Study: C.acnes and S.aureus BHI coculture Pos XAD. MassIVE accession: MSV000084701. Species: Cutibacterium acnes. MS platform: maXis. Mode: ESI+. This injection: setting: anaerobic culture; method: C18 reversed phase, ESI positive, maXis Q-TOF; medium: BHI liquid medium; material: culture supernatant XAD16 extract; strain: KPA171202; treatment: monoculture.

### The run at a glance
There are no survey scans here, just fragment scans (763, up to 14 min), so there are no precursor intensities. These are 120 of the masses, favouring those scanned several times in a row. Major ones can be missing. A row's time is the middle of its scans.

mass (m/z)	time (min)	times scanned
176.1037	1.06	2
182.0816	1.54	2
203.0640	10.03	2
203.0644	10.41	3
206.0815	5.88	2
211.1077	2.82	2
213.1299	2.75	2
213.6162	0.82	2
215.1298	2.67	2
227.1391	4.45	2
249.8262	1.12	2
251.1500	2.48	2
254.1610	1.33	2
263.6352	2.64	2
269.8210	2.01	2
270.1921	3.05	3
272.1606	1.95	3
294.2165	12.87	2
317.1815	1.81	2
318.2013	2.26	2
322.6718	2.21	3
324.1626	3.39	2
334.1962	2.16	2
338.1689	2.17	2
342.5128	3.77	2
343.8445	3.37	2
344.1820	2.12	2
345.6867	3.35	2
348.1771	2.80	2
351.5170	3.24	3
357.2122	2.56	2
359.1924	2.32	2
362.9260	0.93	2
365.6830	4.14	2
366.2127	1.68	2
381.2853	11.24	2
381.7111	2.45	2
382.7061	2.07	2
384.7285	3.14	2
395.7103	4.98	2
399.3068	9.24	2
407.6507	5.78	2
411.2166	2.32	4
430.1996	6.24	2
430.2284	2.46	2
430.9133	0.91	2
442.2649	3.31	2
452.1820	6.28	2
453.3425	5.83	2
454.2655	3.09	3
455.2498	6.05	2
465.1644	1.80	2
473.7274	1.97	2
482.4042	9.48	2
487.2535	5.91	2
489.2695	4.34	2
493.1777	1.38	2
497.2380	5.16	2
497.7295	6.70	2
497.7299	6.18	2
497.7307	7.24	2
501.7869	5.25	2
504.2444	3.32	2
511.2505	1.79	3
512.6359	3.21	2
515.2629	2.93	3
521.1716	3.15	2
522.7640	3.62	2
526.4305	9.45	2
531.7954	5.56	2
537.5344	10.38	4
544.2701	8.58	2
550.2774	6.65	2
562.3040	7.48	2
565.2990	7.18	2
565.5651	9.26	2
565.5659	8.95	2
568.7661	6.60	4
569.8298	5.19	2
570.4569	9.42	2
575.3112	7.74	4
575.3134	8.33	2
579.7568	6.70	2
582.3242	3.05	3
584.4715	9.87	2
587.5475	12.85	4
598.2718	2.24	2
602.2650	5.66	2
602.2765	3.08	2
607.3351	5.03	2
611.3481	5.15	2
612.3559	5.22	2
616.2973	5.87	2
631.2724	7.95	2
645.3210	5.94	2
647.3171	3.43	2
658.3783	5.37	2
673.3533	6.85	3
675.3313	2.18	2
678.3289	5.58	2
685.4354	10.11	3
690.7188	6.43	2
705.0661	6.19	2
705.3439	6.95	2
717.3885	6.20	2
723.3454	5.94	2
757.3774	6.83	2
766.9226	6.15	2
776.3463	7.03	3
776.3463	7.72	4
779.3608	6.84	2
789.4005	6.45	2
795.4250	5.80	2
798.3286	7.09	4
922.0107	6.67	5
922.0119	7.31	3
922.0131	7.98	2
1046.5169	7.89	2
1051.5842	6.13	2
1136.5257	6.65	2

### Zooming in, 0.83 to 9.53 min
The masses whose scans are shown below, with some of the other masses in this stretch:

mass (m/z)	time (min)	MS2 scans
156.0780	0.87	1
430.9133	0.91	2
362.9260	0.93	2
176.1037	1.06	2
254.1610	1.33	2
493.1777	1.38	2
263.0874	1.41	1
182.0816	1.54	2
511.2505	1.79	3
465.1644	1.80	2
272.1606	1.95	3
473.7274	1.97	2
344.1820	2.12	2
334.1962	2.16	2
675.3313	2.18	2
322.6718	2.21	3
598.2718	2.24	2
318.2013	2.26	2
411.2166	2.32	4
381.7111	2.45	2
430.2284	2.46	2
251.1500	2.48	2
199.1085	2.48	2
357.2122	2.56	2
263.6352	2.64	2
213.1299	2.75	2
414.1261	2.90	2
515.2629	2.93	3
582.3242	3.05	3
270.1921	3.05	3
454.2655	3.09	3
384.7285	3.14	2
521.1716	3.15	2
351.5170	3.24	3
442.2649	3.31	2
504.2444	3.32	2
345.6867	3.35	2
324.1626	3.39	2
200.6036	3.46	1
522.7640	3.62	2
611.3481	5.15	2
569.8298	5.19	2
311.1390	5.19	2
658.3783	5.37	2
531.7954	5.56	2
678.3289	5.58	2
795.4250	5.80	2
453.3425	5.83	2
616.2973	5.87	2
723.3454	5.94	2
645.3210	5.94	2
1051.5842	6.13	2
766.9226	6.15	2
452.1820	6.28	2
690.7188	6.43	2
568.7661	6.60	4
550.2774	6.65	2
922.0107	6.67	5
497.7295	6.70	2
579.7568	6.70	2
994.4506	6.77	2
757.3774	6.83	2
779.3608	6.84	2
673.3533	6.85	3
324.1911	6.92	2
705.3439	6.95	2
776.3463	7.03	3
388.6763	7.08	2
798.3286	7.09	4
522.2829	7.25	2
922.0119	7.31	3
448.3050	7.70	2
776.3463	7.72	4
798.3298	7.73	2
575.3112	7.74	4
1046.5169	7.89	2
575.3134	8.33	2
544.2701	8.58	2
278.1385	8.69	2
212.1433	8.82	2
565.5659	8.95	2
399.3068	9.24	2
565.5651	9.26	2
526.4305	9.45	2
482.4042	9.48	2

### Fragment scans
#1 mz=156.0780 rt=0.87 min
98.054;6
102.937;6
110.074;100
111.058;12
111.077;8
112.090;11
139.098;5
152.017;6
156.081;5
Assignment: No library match. Ranked ion formulas (unconfirmed): C4H15NO3P+, score 0.27. Neutral losses: CO2 to 112.090, CH3NO to 111.058, CH2O2 to 110.074.

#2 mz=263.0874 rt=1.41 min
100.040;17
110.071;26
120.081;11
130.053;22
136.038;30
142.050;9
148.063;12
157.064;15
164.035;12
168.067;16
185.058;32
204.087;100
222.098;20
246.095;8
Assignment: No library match. No confident formula. Small ions: 120.081 C8H10N+, 110.071 C5H8N3+, 100.040 C4H6NO2+. Commonly read as 110.071 (histidine immonium), though other structures fit.

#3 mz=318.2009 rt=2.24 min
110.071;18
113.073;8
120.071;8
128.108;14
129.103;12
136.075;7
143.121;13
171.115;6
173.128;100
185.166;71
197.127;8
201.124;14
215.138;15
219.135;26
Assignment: C14H28N3O5+; most likely C14H27N3O5 as [M+H]+. No structure assigned. This scan alone may not settle the call. (p = 0.93).
Peak assignments:
110.071: C5H8N3+
128.108: C7H14NO+
129.103: C6H13N2O+
171.115: C8H15N2O2+
185.166: C10H21N2O+
201.124: C9H17N2O3+
219.135: C9H19N2O4+ loss of C5H9NO

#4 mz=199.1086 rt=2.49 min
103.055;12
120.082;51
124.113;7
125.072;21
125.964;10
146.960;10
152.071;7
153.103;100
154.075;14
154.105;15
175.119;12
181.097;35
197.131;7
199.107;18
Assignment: C9H15N2O3+; most likely C9H14N2O3 as [M+H]+. No structure assigned. (p = 0.86).
Peak assignments:
103.055: C8H7+
120.082: C8H10N+ loss of CH5NO3
124.113: C8H14N+ loss of CHNO3
125.072: C6H9N2O+ loss of C3H6O2
152.071: C8H10NO2+ loss of CH5NO
153.103: C8H13N2O+ loss of CH2O2
154.075: C7H10N2O2+•
181.097: C9H13N2O2+ loss of H2O
199.107: C9H15N2O3+ (precursor)
Structure candidates for C9H14N2O3 [M+H]+, most likely first:
26% O=C1NC(CCO)C(=O)N2CCCC12
74% none of these

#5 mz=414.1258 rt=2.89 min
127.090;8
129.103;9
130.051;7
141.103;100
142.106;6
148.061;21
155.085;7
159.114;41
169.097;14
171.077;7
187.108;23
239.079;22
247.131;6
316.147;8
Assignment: C13H25N3O10P+; most likely C13H24N3O10P as [M+H]+. No structure assigned. (p = 0.90).
Peak assignments:
129.103: C6H13N2O+
130.051: C5H8NO3+
141.103: C7H13N2O+
148.061: C5H10NO4+
155.085: C5H16O3P+
159.114: C7H15N2O2+
171.077: C7H11N2O3+
187.108: C8H15N2O3+
247.131: C10H19N2O5+
Structure candidates for C13H24N3O10P [M+H]+, most likely first:
19% CC(C)C(NC(=O)C(N)COP(=O)(O)O)C(=O)NC(CCC(=O)O)C(=O)O (in silico)
81% none of these

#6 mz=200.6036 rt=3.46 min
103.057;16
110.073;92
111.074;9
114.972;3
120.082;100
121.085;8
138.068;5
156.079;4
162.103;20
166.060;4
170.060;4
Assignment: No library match. No confident formula.

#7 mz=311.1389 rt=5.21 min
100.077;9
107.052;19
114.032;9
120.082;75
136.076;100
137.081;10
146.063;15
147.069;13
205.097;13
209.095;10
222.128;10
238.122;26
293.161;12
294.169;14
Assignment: C18H19N2O3+; most likely C18H18N2O3 as [M+H]+. No structure assigned. (p = 0.81).
Peak assignments:
100.077: C5H10NO+
120.082: C8H10N+
136.076: C8H10NO+
147.069: C9H9NO+•
209.095: C10H13N2O3+
222.128: C16H16N+ loss of C2H3NO3
Structure candidates for C18H18N2O3 [M+H]+, most likely first:
27% cyclo(L-Tyr-Phe), O=C1NC(Cc2ccc(O)cc2)C(=O)NC1Cc1ccccc1
73% none of these

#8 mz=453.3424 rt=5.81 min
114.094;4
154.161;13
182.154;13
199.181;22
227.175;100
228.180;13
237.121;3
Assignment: Ion formula C24H45N4O4+; adduct and structure open. Another ion of the same compound would help confirm this.

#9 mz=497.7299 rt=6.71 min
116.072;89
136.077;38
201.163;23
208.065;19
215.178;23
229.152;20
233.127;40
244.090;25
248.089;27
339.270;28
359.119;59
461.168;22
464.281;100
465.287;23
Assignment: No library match. No confident formula. Small ions: 116.072 C5H10NO2+.

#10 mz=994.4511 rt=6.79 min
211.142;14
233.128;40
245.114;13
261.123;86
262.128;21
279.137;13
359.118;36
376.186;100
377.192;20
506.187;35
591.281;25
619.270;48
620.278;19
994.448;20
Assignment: Best ion formula, uncertain: C47H64N9O15+. (p = 0.61).
Peak assignments:
233.128: C9H13N8+
245.114: C10H17N2O5+
261.123: C10H13N8O+
994.448: C47H64N9O15+ (precursor)

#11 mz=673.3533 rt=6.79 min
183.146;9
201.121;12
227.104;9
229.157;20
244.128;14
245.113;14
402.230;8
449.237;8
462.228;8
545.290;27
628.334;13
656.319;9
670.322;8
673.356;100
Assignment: C31H50N6NaO9+; most likely C31H50N6O9 as [M+Na]+. No structure assigned. This scan alone may not settle the call. (p = 0.72).
Peak assignments:
628.334: C30H47N5NaO8+ loss of CH3NO
673.356: C31H50N6NaO9+ (precursor)

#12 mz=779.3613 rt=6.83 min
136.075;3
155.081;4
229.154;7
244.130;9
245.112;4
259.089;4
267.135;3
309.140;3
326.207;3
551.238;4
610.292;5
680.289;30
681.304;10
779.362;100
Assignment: Best ion formula, uncertain: C37H52N6NaO11+. Another ion of the same compound would help confirm this. (p = 0.71).
Peak assignments:
136.075: C6H11NNaO+
155.081: C5H12N2NaO2+
229.154: C9H22N2NaO3+
680.289: C35H42N3O11+
779.362: C37H52N6NaO11+ (precursor)

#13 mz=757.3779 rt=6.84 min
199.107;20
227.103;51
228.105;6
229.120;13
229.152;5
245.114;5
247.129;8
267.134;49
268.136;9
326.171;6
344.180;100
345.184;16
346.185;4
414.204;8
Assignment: Best ion formula, uncertain: C37H53N6O11+. (p = 0.78).
Peak assignments:
199.107: C7H13N5O2+•
229.120: C10H17N2O4+

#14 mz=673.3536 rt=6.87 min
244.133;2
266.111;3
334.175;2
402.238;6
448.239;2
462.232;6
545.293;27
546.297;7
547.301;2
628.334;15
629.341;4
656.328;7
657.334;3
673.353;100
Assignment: C31H50N6NaO9+; most likely C31H50N6O9 as [M+Na]+. No structure assigned. (p = 0.77).
Peak assignments:
244.133: C13H19NNaO2+
462.232: C28H32NO5+
628.334: C30H47N5NaO8+ loss of CH3NO
629.341: C30H48N5NaO8+•
656.328: C31H47N5NaO9+ loss of NH3
673.353: C31H50N6NaO9+ (precursor)

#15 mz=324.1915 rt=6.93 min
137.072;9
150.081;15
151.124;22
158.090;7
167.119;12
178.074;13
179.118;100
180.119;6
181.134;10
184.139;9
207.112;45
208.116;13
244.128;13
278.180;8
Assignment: C16H26N3O4+; most likely C16H25N3O4 as [M+H]+. No structure assigned. (p = 0.83). Class: Carboxylic acids and derivatives. This scan alone may not settle the call.
Peak assignments:
137.072: C7H9N2O+
150.081: C8H10N2O+•
151.124: C9H15N2+
167.119: C9H15N2O+
178.074: C9H10N2O2+•

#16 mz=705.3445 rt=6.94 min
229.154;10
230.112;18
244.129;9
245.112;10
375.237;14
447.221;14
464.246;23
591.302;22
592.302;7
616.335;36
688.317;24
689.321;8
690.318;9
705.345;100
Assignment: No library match. Ranked ion formulas (unconfirmed): C36H50N4NaO9+, score 0.17; C42H49N4O4S+, score 0.10.

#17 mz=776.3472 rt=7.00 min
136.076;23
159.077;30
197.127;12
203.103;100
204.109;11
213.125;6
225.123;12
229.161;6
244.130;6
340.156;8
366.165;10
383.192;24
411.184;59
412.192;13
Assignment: C35H50N7O13+; most likely C35H49N7O13 as [M+H]+. No structure assigned. (p = 0.87). Class: Polypeptides.
Peak assignments:
136.076: C8H10NO+
159.077: C6H11N2O3+
197.127: C5H17N4O4+
213.125: C10H17N2O3+
229.161: C16H21O+
244.130: C10H18N3O4+

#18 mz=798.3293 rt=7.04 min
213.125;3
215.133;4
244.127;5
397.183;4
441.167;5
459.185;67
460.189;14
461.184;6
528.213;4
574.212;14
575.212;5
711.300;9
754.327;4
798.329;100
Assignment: Elutes with scan 17, and together they fit one molecule, C35H49N7O13, as [M+H]+ there and [M+Na]+ here. The ion is then C35H49N7NaO13+.
Peak assignments:
244.127: C5H18N5O6+
798.329: C35H49N7NaO13+ (precursor)

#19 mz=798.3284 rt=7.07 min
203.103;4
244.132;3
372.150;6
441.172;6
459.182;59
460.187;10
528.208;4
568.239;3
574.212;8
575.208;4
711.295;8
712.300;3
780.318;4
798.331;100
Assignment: Elutes with scan 17, and together they fit one molecule, C35H49N7O13, as [M+H]+ there and [M+Na]+ here. The ion is then C35H49N7NaO13+.

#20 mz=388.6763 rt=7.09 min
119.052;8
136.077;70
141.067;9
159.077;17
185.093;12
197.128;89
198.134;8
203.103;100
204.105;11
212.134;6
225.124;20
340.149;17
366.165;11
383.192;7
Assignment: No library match. No confident formula. Small ions: 159.077 C6H11N2O3+, 141.067 C6H9N2O2+, 136.077 C8H10NO+. Commonly read as 136.077 (tyrosine immonium), though other structures fit.

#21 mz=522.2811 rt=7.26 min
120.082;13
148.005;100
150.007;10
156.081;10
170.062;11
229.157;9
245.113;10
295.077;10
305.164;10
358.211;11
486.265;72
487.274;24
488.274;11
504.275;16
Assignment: [M+Na]+ of C26H45NO6S; best candidate, uncertain: Taurodeoxycholic acid, CC(CCC(=O)NCCS(=O)(=O)O)C1CCC2C3CCC4CC(O)CCC4(C)C3CC(O)C12C. (p = 0.51). Class: Steroids and steroid derivatives. This scan alone may not settle the call.
Peak assignments:
120.082: C8H10N+
156.081: C11H10N+
229.157: C14H22NaO+
305.164: C15H24NNaO4+•
Structure candidates for C26H45NO6S [M+Na]+, most likely first:
51% Taurodeoxycholic acid, CC(CCC(=O)NCCS(=O)(=O)O)C1CCC2C3CCC4CC(O)CCC4(C)C3CC(O)C12C
49% none of these

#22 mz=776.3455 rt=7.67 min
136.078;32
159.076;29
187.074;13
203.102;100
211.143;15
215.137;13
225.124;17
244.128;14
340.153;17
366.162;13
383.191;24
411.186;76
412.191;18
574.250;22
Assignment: C35H50N7O13+; most likely C35H49N7O13 as [M+H]+. No structure assigned. (p = 0.90). Class: Polypeptides.
Peak assignments:
187.074: C8H7N6+
211.143: C9H17N5O+•
244.128: C5H18N5O6+

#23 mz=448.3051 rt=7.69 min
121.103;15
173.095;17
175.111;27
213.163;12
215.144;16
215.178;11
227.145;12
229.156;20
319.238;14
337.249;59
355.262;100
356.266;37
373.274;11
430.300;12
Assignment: Ion formula C26H42NO5+; adduct and structure open. This scan alone may not settle the call.

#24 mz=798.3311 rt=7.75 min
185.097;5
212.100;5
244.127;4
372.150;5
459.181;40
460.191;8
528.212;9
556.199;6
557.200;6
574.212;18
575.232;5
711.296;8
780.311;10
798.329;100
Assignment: Comes out with scan 22, and together they fit one molecule, C35H49N7O13, as [M+H]+ there and [M+Na]+ here. That would make the ion C35H49N7NaO13+.
Peak assignments:
185.097: C13H13O+
798.329: C35H49N7NaO13+ (precursor)

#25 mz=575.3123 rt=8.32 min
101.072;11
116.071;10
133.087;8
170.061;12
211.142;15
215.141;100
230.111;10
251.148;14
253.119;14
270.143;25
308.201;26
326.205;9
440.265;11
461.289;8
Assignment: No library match. No confident formula. Small ions: 116.071 C5H10NO2+, 101.072 C4H9N2O+.

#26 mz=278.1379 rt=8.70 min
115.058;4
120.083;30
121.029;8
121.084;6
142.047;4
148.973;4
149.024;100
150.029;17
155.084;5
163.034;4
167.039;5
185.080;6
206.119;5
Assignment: Best ion formula, uncertain: C15H20NO4+. (p = 0.86). Class: Carboxylic acids and derivatives. This scan alone may not settle the call.
Peak assignments:
121.029: C7H5O2+
149.024: C8H5O3+
206.119: C12H16NO2+ loss of C3H4O2

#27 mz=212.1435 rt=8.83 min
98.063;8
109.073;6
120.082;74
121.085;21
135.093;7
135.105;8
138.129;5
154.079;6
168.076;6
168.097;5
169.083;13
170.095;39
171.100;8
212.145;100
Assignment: Ion formula C15H18N+; adduct and structure open. This scan alone may not settle the call.

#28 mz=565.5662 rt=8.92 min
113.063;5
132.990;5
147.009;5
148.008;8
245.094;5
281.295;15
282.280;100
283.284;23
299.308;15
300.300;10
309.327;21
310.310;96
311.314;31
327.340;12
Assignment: Tentatively N-[2-(hexadecanoylamino)ethyl]octadecanamide, CCCCCCCCCCCCCCCCCC(=O)NCCNC(=O)CCCCCCCCCCCCCCC or a related isomer (C36H72N2O2, [M+H]+).

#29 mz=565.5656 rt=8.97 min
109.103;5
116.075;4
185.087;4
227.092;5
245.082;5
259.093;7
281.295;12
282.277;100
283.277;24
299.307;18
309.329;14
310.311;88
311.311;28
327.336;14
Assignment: Ion formula C36H73N2O2+; adduct and structure open. This scan alone may not settle the call.

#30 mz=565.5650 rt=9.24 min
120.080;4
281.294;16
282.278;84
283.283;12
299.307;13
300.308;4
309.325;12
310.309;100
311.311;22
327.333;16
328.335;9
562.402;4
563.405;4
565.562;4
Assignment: Ion formula C36H73N2O2+; adduct and structure open. This scan alone may not settle the call.

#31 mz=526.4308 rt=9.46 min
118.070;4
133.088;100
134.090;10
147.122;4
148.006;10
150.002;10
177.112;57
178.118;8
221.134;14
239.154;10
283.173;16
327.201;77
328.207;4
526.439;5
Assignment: Best ion formula, uncertain: C27H60NO8+. The call may need more than this one scan. (p = 0.73).
Structure candidates for C27H56O8 [M+NH4]+, most likely first:
7% CCCCCCCCCCCCCOCCOCCOCCOCCOCCOCCOCCO
6% CCCCCCCCCCCC(C)OCCOCCOCCOCCOCCOCCOCCO (in silico)
3% CC(C)CCCCCCCCCCOCCOCCOCCOCCOCCOCCOCCO
84% none of these

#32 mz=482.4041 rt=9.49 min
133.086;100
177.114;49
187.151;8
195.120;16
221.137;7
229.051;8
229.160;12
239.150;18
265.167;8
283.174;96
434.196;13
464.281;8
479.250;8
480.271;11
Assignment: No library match. No confident formula.

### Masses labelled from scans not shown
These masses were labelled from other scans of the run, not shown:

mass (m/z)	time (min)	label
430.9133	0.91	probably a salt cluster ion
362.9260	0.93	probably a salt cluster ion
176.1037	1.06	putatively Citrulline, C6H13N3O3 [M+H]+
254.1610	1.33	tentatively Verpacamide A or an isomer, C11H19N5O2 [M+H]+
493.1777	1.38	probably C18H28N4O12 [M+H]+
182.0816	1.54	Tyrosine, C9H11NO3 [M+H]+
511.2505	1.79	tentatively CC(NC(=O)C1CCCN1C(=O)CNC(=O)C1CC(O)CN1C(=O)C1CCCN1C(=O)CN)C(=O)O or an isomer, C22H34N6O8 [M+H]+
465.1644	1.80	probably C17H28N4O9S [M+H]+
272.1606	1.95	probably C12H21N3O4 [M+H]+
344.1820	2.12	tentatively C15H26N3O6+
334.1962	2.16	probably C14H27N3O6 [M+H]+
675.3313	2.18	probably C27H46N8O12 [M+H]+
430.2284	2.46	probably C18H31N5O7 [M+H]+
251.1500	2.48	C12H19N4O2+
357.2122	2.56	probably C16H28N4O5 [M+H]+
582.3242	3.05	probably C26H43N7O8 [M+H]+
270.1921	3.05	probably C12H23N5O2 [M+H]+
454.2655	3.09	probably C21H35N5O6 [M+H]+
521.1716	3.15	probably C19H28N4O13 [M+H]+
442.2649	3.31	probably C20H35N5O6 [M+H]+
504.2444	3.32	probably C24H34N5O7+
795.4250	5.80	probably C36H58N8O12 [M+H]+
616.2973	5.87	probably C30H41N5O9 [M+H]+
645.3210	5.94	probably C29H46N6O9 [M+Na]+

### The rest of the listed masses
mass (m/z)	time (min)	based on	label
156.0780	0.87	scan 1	no label
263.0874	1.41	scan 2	no label
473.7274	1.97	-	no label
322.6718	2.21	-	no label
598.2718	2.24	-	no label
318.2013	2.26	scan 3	probably C14H27N3O5 [M+H]+
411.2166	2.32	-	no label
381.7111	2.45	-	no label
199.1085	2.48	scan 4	probably C9H14N2O3 [M+H]+
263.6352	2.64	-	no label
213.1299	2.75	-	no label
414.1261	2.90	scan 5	probably C13H24N3O10P [M+H]+
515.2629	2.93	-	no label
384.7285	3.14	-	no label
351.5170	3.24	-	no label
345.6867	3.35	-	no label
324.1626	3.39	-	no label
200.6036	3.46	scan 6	no label
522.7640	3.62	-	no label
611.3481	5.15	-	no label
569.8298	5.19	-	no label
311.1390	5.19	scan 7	probably C18H18N2O3 [M+H]+
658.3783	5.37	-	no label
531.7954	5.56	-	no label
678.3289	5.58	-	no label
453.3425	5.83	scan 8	probably C24H45N4O4+
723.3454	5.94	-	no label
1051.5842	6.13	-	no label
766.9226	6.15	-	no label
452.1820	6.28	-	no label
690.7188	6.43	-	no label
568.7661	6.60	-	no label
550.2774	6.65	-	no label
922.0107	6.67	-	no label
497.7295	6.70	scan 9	no label
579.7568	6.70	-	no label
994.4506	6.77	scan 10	tentatively C47H64N9O15+
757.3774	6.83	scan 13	tentatively C37H53N6O11+
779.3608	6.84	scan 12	tentatively C37H52N6NaO11+
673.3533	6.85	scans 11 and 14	probably C31H50N6O9 [M+Na]+
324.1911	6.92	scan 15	probably C16H25N3O4 [M+H]+
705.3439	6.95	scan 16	no label
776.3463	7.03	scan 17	probably C35H49N7O13 [M+H]+
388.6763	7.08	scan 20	no label
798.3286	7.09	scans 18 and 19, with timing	probably [M+Na]+ of the molecule that gives 776.3463 (C35H49N7O13)
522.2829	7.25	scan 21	tentatively Taurodeoxycholic acid, C26H45NO6S [M+Na]+
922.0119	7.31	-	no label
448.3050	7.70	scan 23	probably C26H42NO5+
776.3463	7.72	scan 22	probably C35H49N7O13 [M+H]+
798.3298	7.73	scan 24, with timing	probably [M+Na]+ of the molecule that gives 776.3463 (C35H49N7O13)
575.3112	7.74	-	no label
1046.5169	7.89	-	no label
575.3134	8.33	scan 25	no label
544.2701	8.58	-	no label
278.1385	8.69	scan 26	tentatively C15H20NO4+
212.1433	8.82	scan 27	probably C15H18N+
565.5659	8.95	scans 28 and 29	tentatively N-[2-(hexadecanoylamino)ethyl]octadecanamide or an isomer, C36H72N2O2 [M+H]+, usually a lab contaminant
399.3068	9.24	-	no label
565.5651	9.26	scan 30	probably C36H73N2O2+
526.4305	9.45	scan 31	tentatively C27H60NO8+
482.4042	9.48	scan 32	no label

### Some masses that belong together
- At 7.03 min, 2 masses probably come from one molecule, C35H49N7O13: 776.3463 [M+H]+ and 798.3286 [M+Na]+.
- At 7.72 min, 2 masses probably come from one molecule, C35H49N7O13: 776.3463 [M+H]+ and 798.3298 [M+Na]+.